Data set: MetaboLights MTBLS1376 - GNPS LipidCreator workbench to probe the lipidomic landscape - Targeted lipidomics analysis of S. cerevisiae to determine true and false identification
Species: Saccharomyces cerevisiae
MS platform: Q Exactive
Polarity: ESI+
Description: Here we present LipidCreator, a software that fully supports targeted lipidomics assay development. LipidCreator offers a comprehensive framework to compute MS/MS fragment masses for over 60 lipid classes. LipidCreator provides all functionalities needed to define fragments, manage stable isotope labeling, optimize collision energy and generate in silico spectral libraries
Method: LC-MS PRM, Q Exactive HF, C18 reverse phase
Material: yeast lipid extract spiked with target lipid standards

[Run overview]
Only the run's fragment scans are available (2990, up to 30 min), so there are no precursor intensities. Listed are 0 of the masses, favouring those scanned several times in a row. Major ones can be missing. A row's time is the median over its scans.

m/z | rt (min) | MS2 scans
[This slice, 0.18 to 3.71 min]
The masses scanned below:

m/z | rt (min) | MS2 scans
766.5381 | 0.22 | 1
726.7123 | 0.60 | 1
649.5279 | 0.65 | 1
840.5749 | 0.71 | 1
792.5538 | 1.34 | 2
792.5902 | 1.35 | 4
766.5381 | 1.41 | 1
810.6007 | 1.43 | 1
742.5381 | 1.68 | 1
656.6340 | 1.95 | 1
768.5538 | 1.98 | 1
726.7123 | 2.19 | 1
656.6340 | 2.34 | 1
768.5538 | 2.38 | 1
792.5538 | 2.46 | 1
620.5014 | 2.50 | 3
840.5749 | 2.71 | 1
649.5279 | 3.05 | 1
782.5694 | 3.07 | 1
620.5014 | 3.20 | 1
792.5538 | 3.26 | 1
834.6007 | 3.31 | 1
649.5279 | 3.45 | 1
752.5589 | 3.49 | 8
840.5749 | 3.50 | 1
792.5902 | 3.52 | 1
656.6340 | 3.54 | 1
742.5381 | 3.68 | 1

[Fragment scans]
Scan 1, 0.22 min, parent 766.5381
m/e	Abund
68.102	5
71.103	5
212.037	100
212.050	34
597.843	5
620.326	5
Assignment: Ion formula probably C43H77NO8P+.

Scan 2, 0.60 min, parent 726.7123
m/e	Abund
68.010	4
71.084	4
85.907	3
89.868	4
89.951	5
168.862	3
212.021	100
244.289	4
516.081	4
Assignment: Ion formula probably C49H92NO2+. Much of the strong signal is not assigned to this ion.

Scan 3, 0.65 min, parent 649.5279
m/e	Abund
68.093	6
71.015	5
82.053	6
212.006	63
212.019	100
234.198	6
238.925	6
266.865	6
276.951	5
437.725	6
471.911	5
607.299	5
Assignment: Tentative formulas, best first: C35H74N2O6P+ 0.38.

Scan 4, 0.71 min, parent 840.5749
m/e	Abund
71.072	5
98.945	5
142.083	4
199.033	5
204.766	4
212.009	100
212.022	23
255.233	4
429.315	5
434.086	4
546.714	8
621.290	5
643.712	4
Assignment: Ion formula probably C46H83NO10P+.
Peaks:
  429.315 C31H41O+

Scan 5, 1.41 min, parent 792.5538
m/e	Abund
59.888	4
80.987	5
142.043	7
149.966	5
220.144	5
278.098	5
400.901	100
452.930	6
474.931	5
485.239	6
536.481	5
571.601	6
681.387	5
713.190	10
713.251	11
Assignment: Ion formula probably C45H79NO8P+. Much of the strong signal is not assigned to this ion.

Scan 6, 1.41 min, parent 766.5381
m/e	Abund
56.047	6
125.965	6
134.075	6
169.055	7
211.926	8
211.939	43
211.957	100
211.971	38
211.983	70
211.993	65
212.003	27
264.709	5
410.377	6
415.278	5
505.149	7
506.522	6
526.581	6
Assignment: Ion formula probably C43H77NO8P+. Much of the strong signal is not assigned to this ion.

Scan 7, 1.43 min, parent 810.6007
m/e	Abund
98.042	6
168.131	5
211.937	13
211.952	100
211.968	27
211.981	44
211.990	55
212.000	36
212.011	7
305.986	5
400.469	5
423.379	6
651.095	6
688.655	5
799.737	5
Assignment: Ion formula probably C46H85NO8P+. Much of the strong signal is not assigned to this ion.

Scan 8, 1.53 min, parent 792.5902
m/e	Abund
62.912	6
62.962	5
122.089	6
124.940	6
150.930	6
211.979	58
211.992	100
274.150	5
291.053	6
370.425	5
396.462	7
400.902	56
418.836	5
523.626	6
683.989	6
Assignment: Ion formula probably C46H83NO7P+. Another ion of the same compound would help confirm this. Much of the strong signal is not assigned to this ion.

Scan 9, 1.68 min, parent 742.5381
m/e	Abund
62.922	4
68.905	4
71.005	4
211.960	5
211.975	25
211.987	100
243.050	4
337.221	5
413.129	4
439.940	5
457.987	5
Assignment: Ion formula probably C41H77NO8P+. (p = 0.61).
Peaks:
  211.960 C3H3NO8P+
  211.987 C8H5O5P+•

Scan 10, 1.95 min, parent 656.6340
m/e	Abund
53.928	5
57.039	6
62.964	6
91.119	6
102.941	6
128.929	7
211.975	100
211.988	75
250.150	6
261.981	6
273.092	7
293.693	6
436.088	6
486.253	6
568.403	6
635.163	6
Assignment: Reads as inorganic or metal-containing ion. (p = 0.65)

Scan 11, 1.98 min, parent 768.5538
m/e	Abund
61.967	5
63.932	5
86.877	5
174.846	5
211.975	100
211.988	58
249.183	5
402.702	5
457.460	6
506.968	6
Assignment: A weak lead: PE 38:4, C43H78NO8P, [M+H]+. (p = 0.69).
Peaks:
  211.988 C8H5O5P+•

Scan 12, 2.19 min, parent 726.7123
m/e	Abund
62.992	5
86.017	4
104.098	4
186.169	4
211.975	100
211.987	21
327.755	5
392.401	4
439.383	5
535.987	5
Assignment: Ion formula probably C49H92NO2+. Much of the strong signal is not assigned to this ion.

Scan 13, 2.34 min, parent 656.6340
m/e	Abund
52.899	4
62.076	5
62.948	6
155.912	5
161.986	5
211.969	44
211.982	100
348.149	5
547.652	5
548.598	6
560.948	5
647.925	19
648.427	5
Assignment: Reads as inorganic or metal-containing ion. (p = 0.65)

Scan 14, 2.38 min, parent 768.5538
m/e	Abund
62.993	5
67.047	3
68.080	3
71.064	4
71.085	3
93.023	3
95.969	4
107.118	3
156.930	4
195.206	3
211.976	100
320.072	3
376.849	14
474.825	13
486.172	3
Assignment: Ion formula probably C43H79NO8P+. This scan alone may not settle the call.

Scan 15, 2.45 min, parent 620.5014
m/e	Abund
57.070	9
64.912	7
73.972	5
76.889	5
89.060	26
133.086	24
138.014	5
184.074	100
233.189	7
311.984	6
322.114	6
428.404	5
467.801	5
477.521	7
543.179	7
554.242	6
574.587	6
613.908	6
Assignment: A weak lead: CerP 34:0;O2, C34H70NO6P, [M+H]+. (p = 0.59).
Peaks:
  57.070 C4H9+
  184.074 C5H15NO4P+
  233.189 C16H25O+

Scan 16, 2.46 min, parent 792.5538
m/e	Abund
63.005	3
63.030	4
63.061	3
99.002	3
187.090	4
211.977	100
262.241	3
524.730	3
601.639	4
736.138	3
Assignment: Ion formula probably C45H79NO8P+. Much of the strong signal is not assigned to this ion.

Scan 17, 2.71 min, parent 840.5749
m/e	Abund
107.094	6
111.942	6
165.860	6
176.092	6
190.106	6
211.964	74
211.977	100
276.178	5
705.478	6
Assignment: Ion formula probably C46H83NO10P+. Much of the strong signal is not assigned to this ion.

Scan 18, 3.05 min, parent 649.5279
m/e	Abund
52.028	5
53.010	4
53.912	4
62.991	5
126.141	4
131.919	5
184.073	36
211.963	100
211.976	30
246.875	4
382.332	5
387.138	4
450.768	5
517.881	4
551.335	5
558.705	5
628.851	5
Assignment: Ion formula probably C35H74N2O6P+. This scan alone may not settle the call.

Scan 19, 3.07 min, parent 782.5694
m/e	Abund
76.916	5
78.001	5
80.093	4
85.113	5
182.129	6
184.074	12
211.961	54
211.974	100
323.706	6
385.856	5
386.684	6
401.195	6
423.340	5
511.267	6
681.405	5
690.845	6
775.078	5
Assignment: C44H81NO8P+; most likely C44H80NO8P as [M+H]+. No structure assigned. (p = 0.80). Class: Glycerophospholipids.
Peaks:
  184.074 C5H15NO4P+

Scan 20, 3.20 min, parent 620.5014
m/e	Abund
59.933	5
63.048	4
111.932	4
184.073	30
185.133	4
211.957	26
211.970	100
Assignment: Ion formula probably C34H71NO6P+. Much of the strong signal is not assigned to this ion.

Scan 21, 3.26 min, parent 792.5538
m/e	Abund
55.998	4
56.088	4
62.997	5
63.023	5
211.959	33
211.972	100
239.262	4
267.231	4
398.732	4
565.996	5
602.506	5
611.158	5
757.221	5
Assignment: Ion formula probably C45H79NO8P+.
Peaks:
  63.023 C5H3+
  211.959 C3H3NO8P+
  267.231 C17H31O2+

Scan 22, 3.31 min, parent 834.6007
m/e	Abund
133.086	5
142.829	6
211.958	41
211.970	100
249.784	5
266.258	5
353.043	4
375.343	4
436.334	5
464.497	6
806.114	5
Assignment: Ion formula probably C48H85NO8P+.

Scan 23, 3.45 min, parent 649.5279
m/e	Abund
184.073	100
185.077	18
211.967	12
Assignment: C35H74N2O6P+; most likely C35H73N2O6P as [M+H]+. No structure assigned. (p = 0.99). Class: Sphingolipids.
Peaks:
  184.073 C5H15NO4P+

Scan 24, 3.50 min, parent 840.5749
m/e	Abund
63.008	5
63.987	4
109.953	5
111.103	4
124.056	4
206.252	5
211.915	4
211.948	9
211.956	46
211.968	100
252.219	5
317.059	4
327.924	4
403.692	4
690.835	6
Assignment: Ion formula probably C46H83NO10P+. This scan alone may not settle the call.

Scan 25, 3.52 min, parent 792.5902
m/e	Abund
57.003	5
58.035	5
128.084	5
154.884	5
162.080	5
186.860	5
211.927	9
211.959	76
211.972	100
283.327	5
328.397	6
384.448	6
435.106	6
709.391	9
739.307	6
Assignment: Ion formula probably C46H83NO7P+. Much of the strong signal is not assigned to this ion.

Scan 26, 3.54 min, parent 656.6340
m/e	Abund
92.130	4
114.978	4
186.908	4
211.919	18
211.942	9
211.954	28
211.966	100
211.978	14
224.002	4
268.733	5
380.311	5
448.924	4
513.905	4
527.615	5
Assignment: Reads as inorganic or metal-containing ion. (p = 0.65)

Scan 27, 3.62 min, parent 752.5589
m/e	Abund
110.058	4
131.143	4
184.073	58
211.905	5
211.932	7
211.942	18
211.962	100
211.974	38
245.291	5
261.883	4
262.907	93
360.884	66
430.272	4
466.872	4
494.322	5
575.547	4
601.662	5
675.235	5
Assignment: Level 4: C43H79NO7P+.
Peaks:
  131.143 C8H19O+
  184.073 C5H15NO4P+
  430.272 C22H41NO5P+

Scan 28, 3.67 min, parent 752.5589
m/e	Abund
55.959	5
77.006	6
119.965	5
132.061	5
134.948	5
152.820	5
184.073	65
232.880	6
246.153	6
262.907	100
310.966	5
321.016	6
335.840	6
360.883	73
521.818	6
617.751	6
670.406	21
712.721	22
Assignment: Precursor ion composition C43H79NO7P+; no structure assigned.
Peaks:
  134.948 C2O5P+
  184.073 C5H15NO4P+

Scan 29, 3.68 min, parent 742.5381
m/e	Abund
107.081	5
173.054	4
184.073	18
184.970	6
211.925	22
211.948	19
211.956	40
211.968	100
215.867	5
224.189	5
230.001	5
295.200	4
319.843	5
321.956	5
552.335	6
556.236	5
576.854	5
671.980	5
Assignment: Ion formula probably C41H77NO8P+. This scan alone may not settle the call. Much of the strong signal is not assigned to this ion.

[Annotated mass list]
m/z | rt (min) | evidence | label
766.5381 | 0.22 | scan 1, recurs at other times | tentatively C43H77NO8P+ (perhaps background, or a peak's tail)
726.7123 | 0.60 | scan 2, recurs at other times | tentatively C49H92NO2+ (the spectrum may be mixed) (perhaps background, or a peak's tail)
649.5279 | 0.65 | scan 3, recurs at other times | unassigned (perhaps background, or a peak's tail)
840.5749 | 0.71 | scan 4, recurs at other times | tentatively C46H83NO10P+ (perhaps background, or a peak's tail)
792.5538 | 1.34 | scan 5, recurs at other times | tentatively C45H79NO8P+ (the spectrum may be mixed) (perhaps background, or a peak's tail)
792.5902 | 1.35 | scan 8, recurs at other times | tentatively C46H83NO7P+ (the spectrum may be mixed) (perhaps background, or a peak's tail)
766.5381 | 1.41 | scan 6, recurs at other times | tentatively C43H77NO8P+ (the spectrum may be mixed) (perhaps background, or a peak's tail)
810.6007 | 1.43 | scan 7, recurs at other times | tentatively C46H85NO8P+ (the spectrum may be mixed) (perhaps background, or a peak's tail)
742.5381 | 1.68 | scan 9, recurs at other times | tentatively C41H77NO8P+ (perhaps background, or a peak's tail)
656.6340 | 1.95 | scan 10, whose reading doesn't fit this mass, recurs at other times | unassigned (perhaps background, or a peak's tail)
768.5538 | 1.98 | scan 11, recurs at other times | tentatively PE 38:4, C43H78NO8P [M+H]+ (perhaps background, or a peak's tail)
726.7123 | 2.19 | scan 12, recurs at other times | tentatively C49H92NO2+ (the spectrum may be mixed) (perhaps background, or a peak's tail)
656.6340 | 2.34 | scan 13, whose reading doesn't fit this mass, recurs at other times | unassigned (perhaps background, or a peak's tail)
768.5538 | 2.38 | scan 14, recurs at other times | tentatively C43H79NO8P+ (perhaps background, or a peak's tail)
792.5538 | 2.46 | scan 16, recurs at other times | tentatively C45H79NO8P+ (the spectrum may be mixed) (perhaps background, or a peak's tail)
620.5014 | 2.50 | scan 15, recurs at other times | tentatively CerP 34:0;O2, C34H70NO6P [M+H]+ (perhaps background, or a peak's tail)
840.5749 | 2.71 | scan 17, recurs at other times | tentatively C46H83NO10P+ (the spectrum may be mixed) (perhaps background, or a peak's tail)
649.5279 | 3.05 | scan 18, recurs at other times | tentatively C35H74N2O6P+ (perhaps background, or a peak's tail)
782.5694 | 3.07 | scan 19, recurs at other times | probably C44H80NO8P [M+H]+ (perhaps background, or a peak's tail)
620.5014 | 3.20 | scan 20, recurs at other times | tentatively C34H71NO6P+ (the spectrum may be mixed) (perhaps background, or a peak's tail)
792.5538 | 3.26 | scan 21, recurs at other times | tentatively C45H79NO8P+ (perhaps background, or a peak's tail)
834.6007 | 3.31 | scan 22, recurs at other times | tentatively C48H85NO8P+ (perhaps background, or a peak's tail)
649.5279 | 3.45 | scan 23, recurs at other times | probably C35H73N2O6P [M+H]+ (perhaps background, or a peak's tail)
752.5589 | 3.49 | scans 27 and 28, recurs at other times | C43H79NO7P+ (perhaps background, or a peak's tail)
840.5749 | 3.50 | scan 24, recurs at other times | tentatively C46H83NO10P+ (perhaps background, or a peak's tail)
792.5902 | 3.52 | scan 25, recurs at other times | tentatively C46H83NO7P+ (the spectrum may be mixed) (perhaps background, or a peak's tail)
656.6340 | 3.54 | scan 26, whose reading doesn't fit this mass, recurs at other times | unassigned (perhaps background, or a peak's tail)
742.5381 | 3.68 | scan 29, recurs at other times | tentatively C41H77NO8P+ (the spectrum may be mixed) (perhaps background, or a peak's tail)